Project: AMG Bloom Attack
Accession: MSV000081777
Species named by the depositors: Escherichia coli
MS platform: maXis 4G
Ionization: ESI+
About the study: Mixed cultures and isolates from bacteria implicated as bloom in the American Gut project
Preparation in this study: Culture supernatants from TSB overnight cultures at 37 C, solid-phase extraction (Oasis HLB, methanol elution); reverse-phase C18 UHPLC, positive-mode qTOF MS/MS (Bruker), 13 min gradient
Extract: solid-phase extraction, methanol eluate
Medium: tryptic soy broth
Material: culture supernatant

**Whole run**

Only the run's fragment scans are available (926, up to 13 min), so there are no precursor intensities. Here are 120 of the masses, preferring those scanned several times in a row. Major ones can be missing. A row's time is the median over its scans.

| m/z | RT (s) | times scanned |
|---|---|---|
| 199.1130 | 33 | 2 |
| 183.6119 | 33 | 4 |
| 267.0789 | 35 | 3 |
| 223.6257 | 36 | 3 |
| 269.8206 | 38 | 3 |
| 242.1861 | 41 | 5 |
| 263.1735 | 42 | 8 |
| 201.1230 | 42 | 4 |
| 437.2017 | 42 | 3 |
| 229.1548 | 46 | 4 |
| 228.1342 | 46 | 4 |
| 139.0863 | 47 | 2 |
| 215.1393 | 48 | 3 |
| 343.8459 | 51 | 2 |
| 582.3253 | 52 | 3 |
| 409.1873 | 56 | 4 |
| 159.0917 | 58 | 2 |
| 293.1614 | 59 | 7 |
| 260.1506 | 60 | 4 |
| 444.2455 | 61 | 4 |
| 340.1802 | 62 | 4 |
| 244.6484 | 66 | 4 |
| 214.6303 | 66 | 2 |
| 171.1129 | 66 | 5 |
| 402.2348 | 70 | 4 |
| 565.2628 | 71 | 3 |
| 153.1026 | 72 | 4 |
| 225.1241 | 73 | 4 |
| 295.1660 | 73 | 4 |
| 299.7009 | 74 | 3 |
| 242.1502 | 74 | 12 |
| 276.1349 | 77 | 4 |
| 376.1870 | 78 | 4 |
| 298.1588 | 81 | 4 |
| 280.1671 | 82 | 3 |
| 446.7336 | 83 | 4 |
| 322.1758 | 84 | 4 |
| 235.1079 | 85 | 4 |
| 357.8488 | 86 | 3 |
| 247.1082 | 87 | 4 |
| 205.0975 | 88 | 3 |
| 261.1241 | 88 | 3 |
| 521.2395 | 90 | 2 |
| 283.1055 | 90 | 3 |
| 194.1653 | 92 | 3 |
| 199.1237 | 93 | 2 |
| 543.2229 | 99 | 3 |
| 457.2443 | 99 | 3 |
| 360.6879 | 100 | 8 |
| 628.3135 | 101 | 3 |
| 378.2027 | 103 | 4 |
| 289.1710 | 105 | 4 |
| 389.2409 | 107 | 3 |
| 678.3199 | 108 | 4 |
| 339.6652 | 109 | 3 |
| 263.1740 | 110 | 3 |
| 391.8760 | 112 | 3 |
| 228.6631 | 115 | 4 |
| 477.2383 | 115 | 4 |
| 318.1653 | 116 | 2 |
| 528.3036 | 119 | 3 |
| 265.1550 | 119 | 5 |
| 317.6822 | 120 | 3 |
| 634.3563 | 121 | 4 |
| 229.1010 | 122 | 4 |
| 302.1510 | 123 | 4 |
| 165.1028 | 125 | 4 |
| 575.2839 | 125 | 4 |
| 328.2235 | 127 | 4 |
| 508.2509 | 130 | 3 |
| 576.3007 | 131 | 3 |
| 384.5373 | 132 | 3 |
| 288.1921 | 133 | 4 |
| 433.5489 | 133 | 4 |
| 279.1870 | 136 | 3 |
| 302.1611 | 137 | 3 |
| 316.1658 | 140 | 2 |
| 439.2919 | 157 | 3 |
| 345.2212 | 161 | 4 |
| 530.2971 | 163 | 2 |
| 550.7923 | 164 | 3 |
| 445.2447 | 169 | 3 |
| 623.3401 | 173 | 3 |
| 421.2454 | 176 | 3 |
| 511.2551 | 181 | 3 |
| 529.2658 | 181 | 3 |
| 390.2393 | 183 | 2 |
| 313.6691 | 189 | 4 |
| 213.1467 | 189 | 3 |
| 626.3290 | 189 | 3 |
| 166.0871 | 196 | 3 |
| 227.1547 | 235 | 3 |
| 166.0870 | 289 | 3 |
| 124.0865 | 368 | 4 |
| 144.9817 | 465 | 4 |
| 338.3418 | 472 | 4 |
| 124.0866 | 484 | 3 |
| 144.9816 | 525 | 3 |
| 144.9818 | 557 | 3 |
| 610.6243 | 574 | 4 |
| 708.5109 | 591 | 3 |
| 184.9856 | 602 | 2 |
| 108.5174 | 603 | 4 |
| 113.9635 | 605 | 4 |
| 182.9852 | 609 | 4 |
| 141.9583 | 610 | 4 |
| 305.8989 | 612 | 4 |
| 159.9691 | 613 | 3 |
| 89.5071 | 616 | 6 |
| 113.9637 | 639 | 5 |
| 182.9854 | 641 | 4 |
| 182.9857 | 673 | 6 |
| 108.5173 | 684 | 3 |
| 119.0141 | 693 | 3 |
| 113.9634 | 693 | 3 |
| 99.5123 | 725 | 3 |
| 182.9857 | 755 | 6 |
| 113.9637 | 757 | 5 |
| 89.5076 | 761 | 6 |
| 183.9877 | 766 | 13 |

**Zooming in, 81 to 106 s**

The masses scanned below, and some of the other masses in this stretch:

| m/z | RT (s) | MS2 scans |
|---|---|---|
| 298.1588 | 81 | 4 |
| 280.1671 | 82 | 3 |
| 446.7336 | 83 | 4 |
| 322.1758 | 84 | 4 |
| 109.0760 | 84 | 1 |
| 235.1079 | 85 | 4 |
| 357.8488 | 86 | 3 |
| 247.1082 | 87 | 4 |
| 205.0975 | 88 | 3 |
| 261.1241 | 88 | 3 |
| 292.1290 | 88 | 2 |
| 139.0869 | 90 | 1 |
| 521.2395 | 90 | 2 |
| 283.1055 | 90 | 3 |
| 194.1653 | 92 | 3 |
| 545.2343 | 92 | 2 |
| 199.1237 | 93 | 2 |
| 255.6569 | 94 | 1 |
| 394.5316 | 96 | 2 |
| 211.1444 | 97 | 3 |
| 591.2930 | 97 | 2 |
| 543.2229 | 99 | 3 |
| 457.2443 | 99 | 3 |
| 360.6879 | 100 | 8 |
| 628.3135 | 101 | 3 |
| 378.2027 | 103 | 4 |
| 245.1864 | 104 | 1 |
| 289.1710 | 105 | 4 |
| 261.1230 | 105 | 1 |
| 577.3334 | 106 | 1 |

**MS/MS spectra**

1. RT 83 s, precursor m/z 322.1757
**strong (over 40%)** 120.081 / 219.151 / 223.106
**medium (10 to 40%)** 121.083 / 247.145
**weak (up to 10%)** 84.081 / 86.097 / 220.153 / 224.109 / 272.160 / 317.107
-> Likely Val-Phe-Gly, CC(C)C(N)C(=O)NC(Cc1ccccc1)C(=O)NCC(=O)O or a close isomer (C16H23N3O4, [M+H]+). Estimated probability 0.77.
Peak assignments:
  247.145 C14H19N2O2+
  223.106 C11H15N2O3+
  219.151 C13H19N2O+
  120.081 C8H10N+

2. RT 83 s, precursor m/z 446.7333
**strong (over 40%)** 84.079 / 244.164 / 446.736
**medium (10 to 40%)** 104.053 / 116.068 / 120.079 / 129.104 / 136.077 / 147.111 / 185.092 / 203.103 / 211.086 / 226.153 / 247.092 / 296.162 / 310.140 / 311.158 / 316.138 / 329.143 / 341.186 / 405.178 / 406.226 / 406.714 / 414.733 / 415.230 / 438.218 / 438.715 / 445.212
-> Fragments with one fitting formula: 84.079 C5H10N+.

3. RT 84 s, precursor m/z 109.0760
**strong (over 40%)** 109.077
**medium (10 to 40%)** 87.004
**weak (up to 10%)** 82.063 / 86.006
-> Tentative composition C6H9N2+.

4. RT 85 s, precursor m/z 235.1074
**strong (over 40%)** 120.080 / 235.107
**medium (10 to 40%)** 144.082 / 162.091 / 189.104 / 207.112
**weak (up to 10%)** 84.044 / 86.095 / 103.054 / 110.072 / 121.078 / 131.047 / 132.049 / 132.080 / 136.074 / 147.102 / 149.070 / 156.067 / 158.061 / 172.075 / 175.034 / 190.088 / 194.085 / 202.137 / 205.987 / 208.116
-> Likely CYCLO(-PHE-SER), O=C1NC(Cc2ccccc2)C(=O)NC1CO or a close isomer (C12H14N2O3, [M+H]+). Estimated probability 0.70.
Peak assignments:
  235.107 C12H15N2O3+ (precursor)
  207.112 C11H15N2O2+
  189.104 C11H13N2O+
  162.091 C10H12NO+
  144.082 C10H10N+
  132.080 C9H10N+
  120.080 C8H10N+

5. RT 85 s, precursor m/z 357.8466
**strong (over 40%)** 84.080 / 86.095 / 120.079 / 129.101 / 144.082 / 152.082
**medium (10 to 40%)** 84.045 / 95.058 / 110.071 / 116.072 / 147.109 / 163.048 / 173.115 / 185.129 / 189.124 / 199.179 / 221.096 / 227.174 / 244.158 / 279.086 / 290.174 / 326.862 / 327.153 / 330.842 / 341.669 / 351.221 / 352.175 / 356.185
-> Fragments with one fitting formula: 86.095 C5H12N+, 84.080 C5H10N+, 84.045 C4H6NO+.

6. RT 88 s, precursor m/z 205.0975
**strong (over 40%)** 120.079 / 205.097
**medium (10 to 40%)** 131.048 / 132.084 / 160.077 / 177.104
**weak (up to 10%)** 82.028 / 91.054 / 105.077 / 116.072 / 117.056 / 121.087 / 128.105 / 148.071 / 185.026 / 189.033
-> Tentatively O=C1CNC(=O)C(Cc2ccccc2)N1 or a related isomer (C11H12N2O2, [M+H]+). Estimated probability 0.55. Likely class: Carboxylic acids and derivatives.
Peak assignments:
  205.097 C11H13N2O2+ (precursor)
  131.048 C9H7O+
  120.079 C8H10N+
  116.072 C5H10NO2+
  91.054 C7H7+

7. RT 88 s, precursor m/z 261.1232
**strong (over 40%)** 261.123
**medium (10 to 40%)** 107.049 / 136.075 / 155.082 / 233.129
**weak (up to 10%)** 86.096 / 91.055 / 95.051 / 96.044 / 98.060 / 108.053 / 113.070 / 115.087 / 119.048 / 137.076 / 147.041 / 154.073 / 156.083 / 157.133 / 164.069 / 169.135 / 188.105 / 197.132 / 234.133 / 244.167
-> [M+H]+ of C14H16N2O3. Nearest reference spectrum cyclo(tyrosyl-prolyl), O=C1C(Cc2ccc(O)cc2)N=C(O)C2CCCN12; the fit is partial, so an isomer is as likely.
Peak assignments:
  261.123 C14H17N2O3+ (precursor)
  233.129 C13H17N2O2+
  188.105 C12H14NO+
  155.082 C7H11N2O2+
  136.075 C8H10NO+
  119.048 C8H7O+
  113.070 C5H9N2O+
  107.049 C7H7O+
  98.060 C5H8NO+
  95.051 C6H7O+
  91.055 C7H7+

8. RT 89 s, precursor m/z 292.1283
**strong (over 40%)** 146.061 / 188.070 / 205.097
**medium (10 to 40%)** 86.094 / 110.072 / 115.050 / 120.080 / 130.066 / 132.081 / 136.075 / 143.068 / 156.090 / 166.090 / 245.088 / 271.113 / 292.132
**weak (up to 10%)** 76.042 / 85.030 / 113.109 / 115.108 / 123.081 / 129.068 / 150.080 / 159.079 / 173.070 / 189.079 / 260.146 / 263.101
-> Ion C14H18N3O4+, likely [M+H]+ of C14H17N3O4; structure open. Estimated probability 0.84.
Chance of each structure:
  NC(CO)C(=O)NC(Cc1c[nH]c2ccccc12)C(=O)O as [M+H]+ 0.19
  2-(ethenoxycarbonylamino)-3-(1H-indol-3-yl)propanoic acid, C=COC(=O)NC(Cc1c[nH]c2ccccc12)C(=O)O as [M+NH4]+ 0.04
  other 0.77
Peak assignments:
  292.132 C14H18N3O4+ (precursor)
  263.101 C13H15N2O4+
  205.097 C11H13N2O2+
  188.070 C11H10NO2+
  173.070 C10H9N2O+
  159.079 C11H11O+
  146.061 C9H8NO+
  136.075 C8H10NO+
  132.081 C9H10N+
  130.066 C9H8N+
  123.081 C8H11O+
  120.080 C8H10N+
  115.050 C4H7N2O2+
  110.072 C5H8N3+
  85.030 C4H5O2+

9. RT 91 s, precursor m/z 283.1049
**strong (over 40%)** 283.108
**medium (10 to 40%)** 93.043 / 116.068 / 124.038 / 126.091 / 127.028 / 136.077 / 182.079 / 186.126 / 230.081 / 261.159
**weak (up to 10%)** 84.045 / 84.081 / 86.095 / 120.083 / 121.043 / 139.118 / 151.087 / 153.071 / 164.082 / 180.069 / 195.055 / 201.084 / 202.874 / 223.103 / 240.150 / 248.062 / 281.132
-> Comes out with scan 7, and together they fit one molecule, C14H16N2O3, as [M+H]+ there and [M+Na]+ here. Tentatively cyclo(tyrosyl-prolyl), O=C1NC(Cc2ccc(O)cc2)C(=O)N2CCCC12 or a related isomer (C14H16N2O3, [M+Na]+). This ion alone may not settle the call. Estimated probability 0.59.
Peak assignments:
  283.108 C14H16N2NaO3+ (precursor)
  195.055 C12H7N2O+
  186.126 C13H16N+
  153.071 C12H9+
  151.087 C8H11N2O+
  136.077 C8H10NO+
  126.091 C7H12NO+
  93.043 C3H6N2Na+
  86.095 C5H12N+
  84.081 C5H10N+
  84.045 C4H6NO+

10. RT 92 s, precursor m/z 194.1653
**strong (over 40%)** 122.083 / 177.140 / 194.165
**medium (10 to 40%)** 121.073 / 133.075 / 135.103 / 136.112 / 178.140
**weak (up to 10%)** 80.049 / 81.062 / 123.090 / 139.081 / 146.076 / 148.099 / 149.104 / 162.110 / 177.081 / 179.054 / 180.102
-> Ion C11H20N3+, likely [M+H]+ of C11H19N3; structure open. This scan alone may not settle the call. Estimated probability 0.87.
Peak assignments:
  194.165 C11H20N3+ (precursor)
  177.140 C11H17N2+
  136.112 C9H14N+
  123.090 C7H11N2+
  80.049 C5H6N+

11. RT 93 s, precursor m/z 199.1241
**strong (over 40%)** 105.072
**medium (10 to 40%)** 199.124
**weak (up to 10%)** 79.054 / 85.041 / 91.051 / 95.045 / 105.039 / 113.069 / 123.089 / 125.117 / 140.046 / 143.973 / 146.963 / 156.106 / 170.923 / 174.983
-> The ion is C13H15N2+. This scan alone may not settle the call. Some main peaks are unassigned, so the spectrum may be mixed.

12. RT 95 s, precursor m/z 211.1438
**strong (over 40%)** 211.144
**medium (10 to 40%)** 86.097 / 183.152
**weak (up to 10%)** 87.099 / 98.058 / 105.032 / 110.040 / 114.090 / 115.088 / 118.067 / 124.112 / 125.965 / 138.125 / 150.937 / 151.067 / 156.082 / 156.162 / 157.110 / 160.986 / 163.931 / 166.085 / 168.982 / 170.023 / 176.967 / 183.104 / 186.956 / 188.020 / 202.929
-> Tentative composition C11H19N2O2+.

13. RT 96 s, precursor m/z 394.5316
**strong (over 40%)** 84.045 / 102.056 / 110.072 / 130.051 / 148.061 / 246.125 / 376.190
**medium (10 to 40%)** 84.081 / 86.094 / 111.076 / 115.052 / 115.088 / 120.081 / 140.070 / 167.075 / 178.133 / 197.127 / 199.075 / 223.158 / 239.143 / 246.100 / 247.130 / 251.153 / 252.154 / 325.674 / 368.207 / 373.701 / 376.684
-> Fragments with one fitting formula: 120.081 C8H10N+, 115.088 C5H11N2O+, 102.056 C4H8NO2+, 84.081 C5H10N+, 84.045 C4H6NO+.

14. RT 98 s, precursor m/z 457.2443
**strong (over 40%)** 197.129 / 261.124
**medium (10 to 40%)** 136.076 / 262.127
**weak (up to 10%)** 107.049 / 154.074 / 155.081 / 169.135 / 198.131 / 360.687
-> Tentatively Mabetailiamide, CC(C)C1NC(=O)C2CCCN2C(=O)C(Cc2ccc(O)cc2)NC(=O)C2CCCN2C1=O or a related isomer (C24H32N4O5, [M+H]+). Estimated probability 0.60.
Peak assignments:
  197.129 C10H17N2O2+
  155.081 C7H11N2O2+
  136.076 C8H10NO+
  107.049 C7H7O+

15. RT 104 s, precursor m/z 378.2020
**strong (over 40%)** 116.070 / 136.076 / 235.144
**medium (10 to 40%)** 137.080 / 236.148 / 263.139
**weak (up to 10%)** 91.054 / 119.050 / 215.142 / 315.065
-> Ion C19H28N3O5+, likely [M+H]+ of C19H27N3O5; structure open. Estimated probability 0.96. Likely class: Carboxylic acids and derivatives.
Chance of each structure for C19H27N3O5 [M+H]+:
  Val-Tyr-Pro, CC(C)C(N)C(=O)NC(Cc1ccc(O)cc1)C(=O)N1CCCC1C(=O)O 0.27
  Tyr-Val-Pro, CC(C)C(NC(=O)C(N)Cc1ccc(O)cc1)C(=O)N1CCCC1C(=O)O 0.20
  other 0.53
Peak assignments:
  263.139 C14H19N2O3+
  235.144 C13H19N2O2+
  136.076 C8H10NO+
  119.050 C8H7O+
  116.070 C5H10NO2+

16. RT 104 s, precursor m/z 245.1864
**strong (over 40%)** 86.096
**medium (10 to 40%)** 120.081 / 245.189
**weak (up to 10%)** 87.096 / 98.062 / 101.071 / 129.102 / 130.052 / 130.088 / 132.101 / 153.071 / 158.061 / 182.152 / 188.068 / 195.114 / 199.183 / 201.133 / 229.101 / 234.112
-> Likely H-Ile-Leu-OH, CCC(C)C(N)C(=O)NC(CC(C)C)C(=O)O or a close isomer (C12H24N2O3, [M+H]+). Estimated probability 0.75.
Peak assignments:
  182.152 C11H20NO+
  132.101 C6H14NO2+
  129.102 C6H13N2O+
  120.081 C8H10N+
  101.071 C4H9N2O+
  86.096 C5H12N+

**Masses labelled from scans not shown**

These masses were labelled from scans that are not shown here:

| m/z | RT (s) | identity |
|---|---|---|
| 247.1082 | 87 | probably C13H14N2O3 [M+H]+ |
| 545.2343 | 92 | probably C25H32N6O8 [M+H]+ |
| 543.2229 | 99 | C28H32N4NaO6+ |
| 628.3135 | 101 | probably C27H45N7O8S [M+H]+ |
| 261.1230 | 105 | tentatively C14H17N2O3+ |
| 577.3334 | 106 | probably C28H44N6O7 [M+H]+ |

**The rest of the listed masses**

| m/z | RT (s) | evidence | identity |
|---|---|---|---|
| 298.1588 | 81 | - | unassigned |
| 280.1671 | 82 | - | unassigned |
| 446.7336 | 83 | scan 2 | unassigned |
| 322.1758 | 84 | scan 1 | likely Val-Phe-Gly or an isomer, C16H23N3O4 [M+H]+ |
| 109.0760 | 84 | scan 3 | tentatively C6H9N2+ |
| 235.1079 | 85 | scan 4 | likely CYCLO(-PHE-SER) or an isomer, C12H14N2O3 [M+H]+ |
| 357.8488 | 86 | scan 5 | unassigned |
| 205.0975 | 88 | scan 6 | tentatively O=C1CNC(=O)C(Cc2ccccc2)N1 or an isomer, C11H12N2O2 [M+H]+ |
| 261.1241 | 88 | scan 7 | tentatively cyclo(tyrosyl-prolyl) or an isomer, C14H16N2O3 [M+H]+ |
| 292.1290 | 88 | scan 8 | probably C14H17N3O4 [M+H]+ |
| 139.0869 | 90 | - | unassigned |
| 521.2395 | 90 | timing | probably [2M+H]+ of the molecule that gives 261.1241 (tentatively cyclo(tyrosyl-prolyl) or an isomer) |
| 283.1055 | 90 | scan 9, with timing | probably [M+Na]+ of the molecule that gives 261.1241 (tentatively cyclo(tyrosyl-prolyl) or an isomer) |
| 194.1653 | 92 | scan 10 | probably C11H19N3 [M+H]+ |
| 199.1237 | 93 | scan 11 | probably C13H15N2+ (the spectrum may be mixed) |
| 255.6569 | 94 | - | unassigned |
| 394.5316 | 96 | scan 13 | unassigned |
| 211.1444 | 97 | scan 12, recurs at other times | tentatively C11H19N2O2+ (perhaps background, or a peak's tail) |
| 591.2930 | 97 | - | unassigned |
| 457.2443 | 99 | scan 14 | tentatively Mabetailiamide or an isomer, C24H32N4O5 [M+H]+ |
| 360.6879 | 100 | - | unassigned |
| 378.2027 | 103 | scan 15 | probably C19H27N3O5 [M+H]+ |
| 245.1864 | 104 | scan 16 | likely H-Ile-Leu-OH or an isomer, C12H24N2O3 [M+H]+ |
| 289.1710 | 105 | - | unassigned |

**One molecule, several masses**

- At 88 s, 3 masses probably come from one molecule, tentatively cyclo(tyrosyl-prolyl) or an isomer (C14H16N2O3): 261.1241 [M+H]+, 283.1055 [M+Na]+ and 521.2395 [2M+H]+.